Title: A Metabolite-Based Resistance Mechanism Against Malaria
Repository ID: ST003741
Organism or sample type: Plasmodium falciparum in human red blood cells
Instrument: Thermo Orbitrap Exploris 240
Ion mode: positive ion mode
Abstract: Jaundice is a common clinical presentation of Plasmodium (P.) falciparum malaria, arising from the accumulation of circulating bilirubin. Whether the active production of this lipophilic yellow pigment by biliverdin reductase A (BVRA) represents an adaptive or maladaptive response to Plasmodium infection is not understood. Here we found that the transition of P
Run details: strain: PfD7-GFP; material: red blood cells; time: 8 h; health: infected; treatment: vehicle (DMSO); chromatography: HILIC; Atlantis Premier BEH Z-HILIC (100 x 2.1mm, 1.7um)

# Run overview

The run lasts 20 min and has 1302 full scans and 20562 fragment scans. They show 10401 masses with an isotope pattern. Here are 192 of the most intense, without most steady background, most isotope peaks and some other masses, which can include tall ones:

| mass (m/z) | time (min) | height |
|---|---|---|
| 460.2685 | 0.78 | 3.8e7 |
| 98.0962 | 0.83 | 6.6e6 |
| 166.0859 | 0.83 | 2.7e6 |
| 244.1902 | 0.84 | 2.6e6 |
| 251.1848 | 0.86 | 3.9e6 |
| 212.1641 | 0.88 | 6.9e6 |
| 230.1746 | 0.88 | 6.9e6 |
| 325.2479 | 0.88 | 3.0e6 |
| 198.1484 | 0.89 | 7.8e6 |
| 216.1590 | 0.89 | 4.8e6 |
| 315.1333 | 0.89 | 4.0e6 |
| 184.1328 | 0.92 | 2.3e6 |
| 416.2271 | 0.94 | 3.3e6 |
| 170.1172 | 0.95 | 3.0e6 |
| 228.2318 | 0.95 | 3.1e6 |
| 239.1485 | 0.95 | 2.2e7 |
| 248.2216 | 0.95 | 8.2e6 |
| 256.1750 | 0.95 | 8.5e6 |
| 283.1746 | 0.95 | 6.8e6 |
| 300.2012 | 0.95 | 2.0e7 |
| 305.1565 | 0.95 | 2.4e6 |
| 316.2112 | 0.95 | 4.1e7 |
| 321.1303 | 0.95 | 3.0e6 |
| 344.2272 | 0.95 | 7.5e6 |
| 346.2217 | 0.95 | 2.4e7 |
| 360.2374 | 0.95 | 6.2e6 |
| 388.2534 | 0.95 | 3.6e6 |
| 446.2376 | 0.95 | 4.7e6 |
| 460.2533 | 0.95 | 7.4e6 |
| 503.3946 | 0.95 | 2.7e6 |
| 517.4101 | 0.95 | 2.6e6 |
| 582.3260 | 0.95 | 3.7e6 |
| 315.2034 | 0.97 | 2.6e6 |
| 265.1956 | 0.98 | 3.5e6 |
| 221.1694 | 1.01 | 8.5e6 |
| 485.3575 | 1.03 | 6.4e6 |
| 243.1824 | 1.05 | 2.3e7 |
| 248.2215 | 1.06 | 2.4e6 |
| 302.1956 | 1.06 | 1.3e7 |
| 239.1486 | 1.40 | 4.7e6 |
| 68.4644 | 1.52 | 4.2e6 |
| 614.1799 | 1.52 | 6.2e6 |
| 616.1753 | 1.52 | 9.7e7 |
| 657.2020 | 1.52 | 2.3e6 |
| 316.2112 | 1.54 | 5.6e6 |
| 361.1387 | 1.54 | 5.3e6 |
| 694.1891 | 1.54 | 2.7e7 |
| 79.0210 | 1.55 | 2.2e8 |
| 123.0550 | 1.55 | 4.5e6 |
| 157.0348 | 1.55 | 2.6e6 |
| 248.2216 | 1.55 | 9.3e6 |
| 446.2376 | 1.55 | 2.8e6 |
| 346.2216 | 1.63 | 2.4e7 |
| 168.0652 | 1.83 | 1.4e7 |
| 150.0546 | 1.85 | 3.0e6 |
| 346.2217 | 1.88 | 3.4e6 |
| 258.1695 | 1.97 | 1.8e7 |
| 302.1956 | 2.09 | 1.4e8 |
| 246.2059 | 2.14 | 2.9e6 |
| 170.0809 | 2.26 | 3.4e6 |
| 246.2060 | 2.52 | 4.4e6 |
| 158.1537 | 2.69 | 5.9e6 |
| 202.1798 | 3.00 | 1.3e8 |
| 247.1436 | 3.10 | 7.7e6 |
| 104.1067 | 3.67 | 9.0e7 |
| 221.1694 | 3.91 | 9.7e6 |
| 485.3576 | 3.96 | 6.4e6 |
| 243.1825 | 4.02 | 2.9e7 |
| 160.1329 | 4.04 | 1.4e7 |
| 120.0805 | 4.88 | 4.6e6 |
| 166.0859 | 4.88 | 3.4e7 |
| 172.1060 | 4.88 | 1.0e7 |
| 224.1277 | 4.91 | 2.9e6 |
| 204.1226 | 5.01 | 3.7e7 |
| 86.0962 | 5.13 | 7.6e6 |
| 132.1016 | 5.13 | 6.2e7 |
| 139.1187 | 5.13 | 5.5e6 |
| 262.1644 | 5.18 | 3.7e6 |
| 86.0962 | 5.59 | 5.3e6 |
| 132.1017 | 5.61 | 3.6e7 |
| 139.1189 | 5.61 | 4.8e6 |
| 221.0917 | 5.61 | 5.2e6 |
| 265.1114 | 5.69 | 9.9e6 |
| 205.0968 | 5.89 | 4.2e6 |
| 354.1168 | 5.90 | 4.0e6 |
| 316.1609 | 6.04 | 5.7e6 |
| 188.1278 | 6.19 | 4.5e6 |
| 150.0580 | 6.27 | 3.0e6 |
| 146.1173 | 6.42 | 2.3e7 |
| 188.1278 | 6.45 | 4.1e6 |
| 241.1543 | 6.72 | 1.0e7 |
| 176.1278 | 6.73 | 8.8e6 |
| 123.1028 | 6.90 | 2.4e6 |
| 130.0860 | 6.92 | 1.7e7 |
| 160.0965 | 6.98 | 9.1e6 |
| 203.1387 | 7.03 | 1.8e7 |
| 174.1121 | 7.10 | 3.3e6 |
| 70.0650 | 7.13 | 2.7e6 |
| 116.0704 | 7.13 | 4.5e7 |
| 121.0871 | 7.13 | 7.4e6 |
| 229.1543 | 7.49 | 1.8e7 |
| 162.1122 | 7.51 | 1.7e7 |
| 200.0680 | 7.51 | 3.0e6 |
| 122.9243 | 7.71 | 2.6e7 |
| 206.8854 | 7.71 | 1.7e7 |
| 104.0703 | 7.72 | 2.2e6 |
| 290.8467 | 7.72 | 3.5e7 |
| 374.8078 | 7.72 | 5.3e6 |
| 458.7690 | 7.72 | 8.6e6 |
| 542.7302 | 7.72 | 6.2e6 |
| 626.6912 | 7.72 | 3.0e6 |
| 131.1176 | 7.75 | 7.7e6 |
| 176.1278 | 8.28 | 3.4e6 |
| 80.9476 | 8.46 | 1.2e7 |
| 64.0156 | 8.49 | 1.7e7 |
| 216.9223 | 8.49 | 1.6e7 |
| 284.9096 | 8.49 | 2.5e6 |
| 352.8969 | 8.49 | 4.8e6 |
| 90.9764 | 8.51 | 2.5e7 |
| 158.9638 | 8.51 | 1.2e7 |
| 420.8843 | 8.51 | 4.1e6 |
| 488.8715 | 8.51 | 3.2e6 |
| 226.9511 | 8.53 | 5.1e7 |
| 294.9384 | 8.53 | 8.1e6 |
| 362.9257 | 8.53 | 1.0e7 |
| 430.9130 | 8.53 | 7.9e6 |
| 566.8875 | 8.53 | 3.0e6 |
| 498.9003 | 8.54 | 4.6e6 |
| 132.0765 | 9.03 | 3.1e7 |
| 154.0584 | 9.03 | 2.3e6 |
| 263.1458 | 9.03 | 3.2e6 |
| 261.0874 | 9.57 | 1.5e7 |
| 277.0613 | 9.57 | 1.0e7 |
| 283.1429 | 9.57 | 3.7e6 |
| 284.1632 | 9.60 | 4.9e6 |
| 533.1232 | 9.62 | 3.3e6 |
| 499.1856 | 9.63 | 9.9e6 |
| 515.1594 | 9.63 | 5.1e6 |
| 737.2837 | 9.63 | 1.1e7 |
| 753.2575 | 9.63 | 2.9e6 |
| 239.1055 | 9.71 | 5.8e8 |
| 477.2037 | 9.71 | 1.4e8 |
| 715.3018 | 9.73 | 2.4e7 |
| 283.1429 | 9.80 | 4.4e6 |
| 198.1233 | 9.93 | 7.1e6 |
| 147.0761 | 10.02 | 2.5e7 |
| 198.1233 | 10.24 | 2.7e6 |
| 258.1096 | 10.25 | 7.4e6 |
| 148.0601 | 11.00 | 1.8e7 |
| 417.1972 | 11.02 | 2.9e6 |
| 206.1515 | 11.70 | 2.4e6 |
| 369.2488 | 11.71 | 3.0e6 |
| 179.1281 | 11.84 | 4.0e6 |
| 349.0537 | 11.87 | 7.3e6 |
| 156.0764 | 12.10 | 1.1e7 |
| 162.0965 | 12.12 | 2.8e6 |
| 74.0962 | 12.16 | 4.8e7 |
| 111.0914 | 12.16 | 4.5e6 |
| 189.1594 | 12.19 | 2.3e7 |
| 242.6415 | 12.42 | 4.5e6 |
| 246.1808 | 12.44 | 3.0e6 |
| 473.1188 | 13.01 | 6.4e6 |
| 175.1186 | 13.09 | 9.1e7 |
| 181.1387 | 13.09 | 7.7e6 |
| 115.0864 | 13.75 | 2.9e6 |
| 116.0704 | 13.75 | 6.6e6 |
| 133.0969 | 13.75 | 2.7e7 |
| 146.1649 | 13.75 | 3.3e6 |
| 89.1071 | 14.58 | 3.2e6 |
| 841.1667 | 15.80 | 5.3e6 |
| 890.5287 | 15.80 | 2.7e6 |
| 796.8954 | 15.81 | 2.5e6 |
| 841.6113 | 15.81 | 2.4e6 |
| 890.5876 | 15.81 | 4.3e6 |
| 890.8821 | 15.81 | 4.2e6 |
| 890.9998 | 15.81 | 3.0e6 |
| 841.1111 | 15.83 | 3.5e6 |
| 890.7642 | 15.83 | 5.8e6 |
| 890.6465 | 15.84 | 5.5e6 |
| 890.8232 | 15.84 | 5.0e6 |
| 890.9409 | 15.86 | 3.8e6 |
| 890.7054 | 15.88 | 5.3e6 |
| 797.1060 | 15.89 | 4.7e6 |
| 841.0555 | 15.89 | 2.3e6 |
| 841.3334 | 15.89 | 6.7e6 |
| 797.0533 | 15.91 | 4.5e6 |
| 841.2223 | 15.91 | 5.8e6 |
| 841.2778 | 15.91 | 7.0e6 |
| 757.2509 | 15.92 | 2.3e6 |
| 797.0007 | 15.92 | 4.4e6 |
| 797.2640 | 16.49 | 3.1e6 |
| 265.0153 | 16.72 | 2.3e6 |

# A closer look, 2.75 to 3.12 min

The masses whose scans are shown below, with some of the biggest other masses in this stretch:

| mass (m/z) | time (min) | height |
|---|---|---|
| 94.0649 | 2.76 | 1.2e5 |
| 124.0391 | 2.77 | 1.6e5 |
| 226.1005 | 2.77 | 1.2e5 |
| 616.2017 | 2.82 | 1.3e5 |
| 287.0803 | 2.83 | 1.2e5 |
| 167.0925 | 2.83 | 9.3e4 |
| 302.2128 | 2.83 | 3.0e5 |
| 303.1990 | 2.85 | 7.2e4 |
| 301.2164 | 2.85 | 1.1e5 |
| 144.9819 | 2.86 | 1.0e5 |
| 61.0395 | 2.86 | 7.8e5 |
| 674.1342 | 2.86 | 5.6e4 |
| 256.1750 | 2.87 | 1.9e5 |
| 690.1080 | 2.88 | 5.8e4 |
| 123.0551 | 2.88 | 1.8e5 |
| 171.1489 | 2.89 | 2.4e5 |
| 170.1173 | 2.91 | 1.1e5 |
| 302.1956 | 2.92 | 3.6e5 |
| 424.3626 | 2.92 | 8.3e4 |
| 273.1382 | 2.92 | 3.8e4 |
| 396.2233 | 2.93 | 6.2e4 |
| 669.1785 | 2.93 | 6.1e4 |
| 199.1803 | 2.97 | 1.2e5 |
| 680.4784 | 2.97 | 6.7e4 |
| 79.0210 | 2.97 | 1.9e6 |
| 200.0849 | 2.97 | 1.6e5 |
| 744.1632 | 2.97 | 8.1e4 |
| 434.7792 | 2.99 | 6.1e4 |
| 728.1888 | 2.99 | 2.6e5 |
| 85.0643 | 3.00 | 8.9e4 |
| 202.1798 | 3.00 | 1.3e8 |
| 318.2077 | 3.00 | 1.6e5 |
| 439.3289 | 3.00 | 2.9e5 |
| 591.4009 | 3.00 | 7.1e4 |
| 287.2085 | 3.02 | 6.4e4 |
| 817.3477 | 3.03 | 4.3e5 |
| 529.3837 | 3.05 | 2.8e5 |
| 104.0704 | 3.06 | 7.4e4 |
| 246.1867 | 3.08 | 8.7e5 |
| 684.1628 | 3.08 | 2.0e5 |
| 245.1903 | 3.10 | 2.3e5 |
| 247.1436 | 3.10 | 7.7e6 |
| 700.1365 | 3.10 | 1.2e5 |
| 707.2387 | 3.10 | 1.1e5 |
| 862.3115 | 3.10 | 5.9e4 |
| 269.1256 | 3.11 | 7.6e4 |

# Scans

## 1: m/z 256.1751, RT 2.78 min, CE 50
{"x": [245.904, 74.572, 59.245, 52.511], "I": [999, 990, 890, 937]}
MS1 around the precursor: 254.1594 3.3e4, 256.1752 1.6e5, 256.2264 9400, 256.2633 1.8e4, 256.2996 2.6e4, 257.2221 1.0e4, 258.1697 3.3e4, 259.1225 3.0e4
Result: Composition C10H26NO6+; not identified further. This ion alone may not settle the call. Much of the strong signal is not assigned to this ion.

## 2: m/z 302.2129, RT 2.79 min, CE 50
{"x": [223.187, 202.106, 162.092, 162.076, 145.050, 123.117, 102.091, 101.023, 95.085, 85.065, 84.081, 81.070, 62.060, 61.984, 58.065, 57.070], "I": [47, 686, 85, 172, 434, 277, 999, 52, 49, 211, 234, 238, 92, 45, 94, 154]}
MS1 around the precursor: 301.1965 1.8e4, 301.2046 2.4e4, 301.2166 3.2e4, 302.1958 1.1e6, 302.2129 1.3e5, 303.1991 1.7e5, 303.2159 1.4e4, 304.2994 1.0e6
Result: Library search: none. No formula scored well. Small ions: 123.117 C9H15+, 102.091 C5H12NO+, 101.023 C4H5O3+, 85.065 C5H9O+, 84.081 C5H10N+, 81.070 C6H9+, 62.060 C2H8NO+, 58.065 C3H8N+, 57.070 C4H9+. Often a marker: 84.081 (lysine or pipecolate immonium); isomers are possible. The spectrum may be mixed.

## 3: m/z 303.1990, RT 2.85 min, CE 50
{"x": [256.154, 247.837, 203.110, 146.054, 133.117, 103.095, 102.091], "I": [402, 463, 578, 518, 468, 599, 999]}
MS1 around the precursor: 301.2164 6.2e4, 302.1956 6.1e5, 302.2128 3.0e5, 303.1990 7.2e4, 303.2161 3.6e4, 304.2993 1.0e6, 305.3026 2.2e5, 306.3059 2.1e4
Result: Composition C15H28NO5+; not identified further. The selected precursor is its M+1 isotope peak.

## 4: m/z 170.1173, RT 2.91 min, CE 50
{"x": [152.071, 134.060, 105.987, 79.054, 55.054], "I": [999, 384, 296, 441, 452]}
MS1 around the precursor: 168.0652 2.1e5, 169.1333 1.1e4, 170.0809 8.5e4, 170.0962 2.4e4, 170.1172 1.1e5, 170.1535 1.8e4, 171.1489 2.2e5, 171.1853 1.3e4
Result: Tentative composition C9H16NO2+. Much of the strong signal is not assigned to this ion. The spectrum may be mixed.

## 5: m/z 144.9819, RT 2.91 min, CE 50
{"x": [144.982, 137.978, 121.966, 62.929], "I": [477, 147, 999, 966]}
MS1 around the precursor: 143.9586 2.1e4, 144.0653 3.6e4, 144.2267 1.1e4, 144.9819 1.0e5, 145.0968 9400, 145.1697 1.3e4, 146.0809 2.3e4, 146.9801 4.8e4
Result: Likely inorganic or metal-containing ion. A better scan would help confirm this. Estimated probability 0.78.

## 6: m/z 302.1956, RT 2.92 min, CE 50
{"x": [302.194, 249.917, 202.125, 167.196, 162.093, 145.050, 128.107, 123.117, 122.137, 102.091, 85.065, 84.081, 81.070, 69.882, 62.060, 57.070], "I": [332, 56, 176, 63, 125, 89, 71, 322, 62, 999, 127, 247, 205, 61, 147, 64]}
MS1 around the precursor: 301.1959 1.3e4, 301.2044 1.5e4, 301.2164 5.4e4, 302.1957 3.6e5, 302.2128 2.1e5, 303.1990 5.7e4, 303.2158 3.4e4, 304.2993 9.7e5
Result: Tentatively CC1(C)CC(OC(=O)CCC(=O)O)CC(C)(C)N1CCO or a related isomer (C15H27NO5, [M+H]+). Estimated probability 0.51.
Chance of each structure for C15H27NO5 [M+H]+: CC1(C)CC(OC(=O)CCC(=O)O)CC(C)(C)N1CCO: 0.31 | none of these: 0.69
Peak assignments: 302.194 = precursor | 145.050 = C6H9O4+ | 128.107 = C7H14NO+ | 123.117 = C9H15+ | 102.091 = C5H12NO+ | 85.065 = C5H9O+ | 84.081 = C5H10N+ | 81.070 = C6H9+ | 62.060 = C2H8NO+ | 57.070 = C4H9+

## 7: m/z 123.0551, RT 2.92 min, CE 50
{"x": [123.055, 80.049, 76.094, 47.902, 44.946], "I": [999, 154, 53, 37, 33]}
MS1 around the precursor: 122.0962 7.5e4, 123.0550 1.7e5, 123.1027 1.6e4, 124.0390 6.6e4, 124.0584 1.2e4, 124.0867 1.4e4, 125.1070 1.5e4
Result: Ion C6H7N2O+, likely [M+H]+ of C6H6N2O; structure open. Estimated probability 0.83.
Chance of each structure for C6H6N2O [M+H]+: Nicotinamide, NC(=O)c1cccnc1: 0.43 | Isonicotinamide, NC(=O)c1ccncc1: 0.09 | 4H-pyrrolo[1,2-e][1,2,5]oxadiazine, C1=NOc2cccn2C1: 0.07 | none of these: 0.41
Peak assignments: 123.055 = precursor | 80.049 = C5H6N+

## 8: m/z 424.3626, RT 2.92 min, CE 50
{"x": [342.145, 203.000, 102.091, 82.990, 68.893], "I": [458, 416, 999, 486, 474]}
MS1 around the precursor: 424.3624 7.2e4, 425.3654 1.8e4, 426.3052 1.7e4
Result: Tentative composition C22H50NO6+. A better scan would help confirm this. Much of the strong signal is not assigned to this ion.

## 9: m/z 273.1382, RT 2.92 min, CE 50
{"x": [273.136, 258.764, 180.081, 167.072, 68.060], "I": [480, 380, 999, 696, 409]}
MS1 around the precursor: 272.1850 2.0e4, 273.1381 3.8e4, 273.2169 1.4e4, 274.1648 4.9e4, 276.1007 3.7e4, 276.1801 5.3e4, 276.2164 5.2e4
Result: Tentative composition C19H17N2+. Estimated probability 0.77.
Chance of each structure for C19H16N2 [M+H]+: N,N'-diphenylbenzenecarboximidamide, c1ccc(N=C(Nc2ccccc2)c2ccccc2)cc1: 0.28 | N-(benzhydrylideneamino)aniline, c1ccc(NN=C(c2ccccc2)c2ccccc2)cc1: 0.03 | none of these: 0.69
Peak assignments: 273.136 = precursor | 180.081 = C13H10N+ | 167.072 = C12H9N+•

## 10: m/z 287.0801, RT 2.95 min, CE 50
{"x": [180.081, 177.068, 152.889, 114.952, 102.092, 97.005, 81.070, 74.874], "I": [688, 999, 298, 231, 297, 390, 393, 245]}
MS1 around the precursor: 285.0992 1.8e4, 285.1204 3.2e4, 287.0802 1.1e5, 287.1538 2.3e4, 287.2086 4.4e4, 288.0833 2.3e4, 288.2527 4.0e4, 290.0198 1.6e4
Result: Tentatively CCC1(COP(C)(=O)OC)COP(C)(=O)OC1 (C9H20O6P2, [M+H]+). A better scan would help confirm this. Estimated probability 0.50.
Chance of each structure for C9H20O6P2 [M+H]+: CCC1(COP(C)(=O)OC)COP(C)(=O)OC1: 0.50 | none of these: 0.50
Peak assignments: 177.068 = C7H14O3P+ | 97.005 = CH6O3P+ | 81.070 = C6H9+

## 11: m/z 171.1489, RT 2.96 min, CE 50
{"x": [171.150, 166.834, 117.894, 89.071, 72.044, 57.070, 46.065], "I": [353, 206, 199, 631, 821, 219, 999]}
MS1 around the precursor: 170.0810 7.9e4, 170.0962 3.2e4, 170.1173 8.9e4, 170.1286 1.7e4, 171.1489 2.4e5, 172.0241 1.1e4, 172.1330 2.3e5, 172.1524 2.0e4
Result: Likely 3-Cyclohexyl-1,1-dimethylurea, CN(C)C(=O)NC1CCCCC1 (C9H18N2O, [M+H]+). Estimated probability 0.88.
Chance of each structure for C9H18N2O [M+H]+: 3-Cyclohexyl-1,1-dimethylurea, CN(C)C(=O)NC1CCCCC1: 0.88 | none of these: 0.12
Peak assignments: 171.150 = precursor | 89.071 = C3H9N2O+ | 72.044 = C3H6NO+ | 57.070 = C4H9+ | 46.065 = C2H8N+

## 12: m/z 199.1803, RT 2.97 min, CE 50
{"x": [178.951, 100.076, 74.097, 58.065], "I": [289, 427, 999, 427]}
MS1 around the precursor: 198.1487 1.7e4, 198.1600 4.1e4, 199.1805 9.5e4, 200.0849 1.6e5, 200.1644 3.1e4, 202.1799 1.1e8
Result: Ion C11H23N2O+, likely [M+H]+ of C11H22N2O; structure open. Estimated probability 0.71.
Chance of each structure for C11H22N2O [M+H]+: 3-cyclohexyl-1,1-diethylurea, CCN(CC)C(=O)NC1CCCCC1: 0.10 | none of these: 0.90
Peak assignments: 100.076 = C5H10NO+ | 74.097 = C4H12N+ | 58.065 = C3H8N+

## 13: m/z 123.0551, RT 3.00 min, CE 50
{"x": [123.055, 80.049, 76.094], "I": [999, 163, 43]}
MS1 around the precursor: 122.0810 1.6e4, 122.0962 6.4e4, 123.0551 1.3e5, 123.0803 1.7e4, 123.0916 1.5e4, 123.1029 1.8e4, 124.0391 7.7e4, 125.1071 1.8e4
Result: Ion C6H7N2O+, likely [M+H]+ of C6H6N2O; structure open. A better scan would help confirm this. Estimated probability 0.81.
Chance of each structure for C6H6N2O [M+H]+: Nicotinamide, NC(=O)c1cccnc1: 0.45 | Isonicotinamide, NC(=O)c1ccncc1: 0.17 | none of these: 0.38
Peak assignments: 123.055 = precursor | 80.049 = C5H6N+

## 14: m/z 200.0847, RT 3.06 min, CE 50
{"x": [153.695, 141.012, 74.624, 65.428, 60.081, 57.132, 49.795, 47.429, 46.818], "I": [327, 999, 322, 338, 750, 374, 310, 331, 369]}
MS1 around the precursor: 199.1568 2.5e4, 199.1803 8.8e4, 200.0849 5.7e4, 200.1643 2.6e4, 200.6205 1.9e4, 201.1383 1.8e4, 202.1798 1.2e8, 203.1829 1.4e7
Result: Tentative composition C8H14N3OS+. Much of the strong signal is not assigned to this ion.

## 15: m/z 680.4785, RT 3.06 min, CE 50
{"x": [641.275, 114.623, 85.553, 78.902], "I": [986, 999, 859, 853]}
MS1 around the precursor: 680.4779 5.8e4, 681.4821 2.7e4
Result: Tentative composition C42H67NO4P+. This ion alone may not settle the call. Much of the strong signal is not assigned to this ion.

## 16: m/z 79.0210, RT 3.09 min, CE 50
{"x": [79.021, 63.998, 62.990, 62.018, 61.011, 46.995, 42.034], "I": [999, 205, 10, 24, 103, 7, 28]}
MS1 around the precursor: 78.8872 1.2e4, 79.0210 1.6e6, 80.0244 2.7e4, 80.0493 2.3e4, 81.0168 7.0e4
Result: Likely Dimethyl sulfoxide, C[S+](C)[O-] (C2H6OS, [M+H]+). Estimated probability 0.78.
Chance of each structure for C2H6OS [M+H]+: Dimethyl sulfoxide, C[S+](C)[O-]: 0.78 | none of these: 0.22
Peak assignments: 79.021 = precursor | 62.990 = CH3OS+ | 61.011 = C2H5S+

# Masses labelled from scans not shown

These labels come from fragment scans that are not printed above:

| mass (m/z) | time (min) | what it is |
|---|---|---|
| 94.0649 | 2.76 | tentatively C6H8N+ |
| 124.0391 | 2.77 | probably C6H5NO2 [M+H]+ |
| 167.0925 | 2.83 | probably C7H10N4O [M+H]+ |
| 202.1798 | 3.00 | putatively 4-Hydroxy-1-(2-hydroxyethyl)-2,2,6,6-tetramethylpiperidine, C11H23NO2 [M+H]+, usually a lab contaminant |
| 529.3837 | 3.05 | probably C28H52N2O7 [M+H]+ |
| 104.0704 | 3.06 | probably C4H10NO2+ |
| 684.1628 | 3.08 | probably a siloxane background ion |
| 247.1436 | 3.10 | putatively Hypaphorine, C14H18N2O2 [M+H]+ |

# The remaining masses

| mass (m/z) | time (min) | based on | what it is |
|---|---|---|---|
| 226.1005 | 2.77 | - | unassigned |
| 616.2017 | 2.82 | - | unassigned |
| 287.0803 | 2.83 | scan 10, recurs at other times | tentatively CCC1(COP(C)(=O)OC)COP(C)(=O)OC1, C9H20O6P2 [M+H]+, usually a lab contaminant (perhaps background, or a peak's tail) |
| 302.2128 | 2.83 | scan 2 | unassigned |
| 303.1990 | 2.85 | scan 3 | perhaps an isotope peak of C15H28NO5+ |
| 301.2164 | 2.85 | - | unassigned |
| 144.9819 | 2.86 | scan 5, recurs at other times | probably an inorganic or metal-containing ion (perhaps background, or a peak's tail) |
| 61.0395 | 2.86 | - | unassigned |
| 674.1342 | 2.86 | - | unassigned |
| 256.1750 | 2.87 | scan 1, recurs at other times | probably C10H26NO6+ (the spectrum may be mixed) (perhaps background, or a peak's tail) |
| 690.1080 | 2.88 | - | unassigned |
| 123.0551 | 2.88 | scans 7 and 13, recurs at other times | probably C6H6N2O [M+H]+ (perhaps background, or a peak's tail) |
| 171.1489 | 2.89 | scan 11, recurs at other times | likely 3-Cyclohexyl-1,1-dimethylurea, C9H18N2O [M+H]+ (perhaps background, or a peak's tail) |
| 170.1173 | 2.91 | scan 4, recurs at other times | tentatively C9H16NO2+ (the spectrum may be mixed) (perhaps background, or a peak's tail) |
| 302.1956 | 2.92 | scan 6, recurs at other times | tentatively CC1(C)CC(OC(=O)CCC(=O)O)CC(C)(C)N1CCO or an isomer, C15H27NO5 [M+H]+, usually a lab contaminant (perhaps background, or a peak's tail) |
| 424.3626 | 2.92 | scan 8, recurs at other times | tentatively C22H50NO6+ (the spectrum may be mixed) (perhaps background, or a peak's tail) |
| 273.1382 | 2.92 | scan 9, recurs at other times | tentatively C19H17N2+ (perhaps background, or a peak's tail) |
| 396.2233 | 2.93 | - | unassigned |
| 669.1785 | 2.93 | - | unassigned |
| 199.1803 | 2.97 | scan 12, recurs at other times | probably C11H22N2O [M+H]+ (perhaps background, or a peak's tail) |
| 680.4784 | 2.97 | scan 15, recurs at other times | tentatively C42H67NO4P+ (the spectrum may be mixed) (perhaps background, or a peak's tail) |
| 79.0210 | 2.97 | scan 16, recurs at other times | likely Dimethyl sulfoxide, C2H6OS [M+H]+, usually a lab contaminant (perhaps background, or a peak's tail) |
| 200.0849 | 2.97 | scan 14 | tentatively C8H14N3OS+ (the spectrum may be mixed) |
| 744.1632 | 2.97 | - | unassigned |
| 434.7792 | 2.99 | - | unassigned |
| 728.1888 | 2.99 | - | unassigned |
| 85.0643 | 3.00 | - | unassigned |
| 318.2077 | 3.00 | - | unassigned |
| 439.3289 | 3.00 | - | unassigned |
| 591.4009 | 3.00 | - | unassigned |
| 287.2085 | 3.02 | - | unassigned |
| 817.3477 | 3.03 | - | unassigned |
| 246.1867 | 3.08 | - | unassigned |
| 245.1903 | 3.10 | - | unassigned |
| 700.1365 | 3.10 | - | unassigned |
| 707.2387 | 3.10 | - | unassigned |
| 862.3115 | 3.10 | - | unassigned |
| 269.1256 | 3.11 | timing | probably [M+Na]+ of the molecule that gives 247.1436 (putatively Hypaphorine) |

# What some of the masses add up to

- At 3.10 min, 2 masses probably come from one molecule, putatively Hypaphorine (C14H18N2O2): 247.1436 [M+H]+ and 269.1256 [M+Na]+.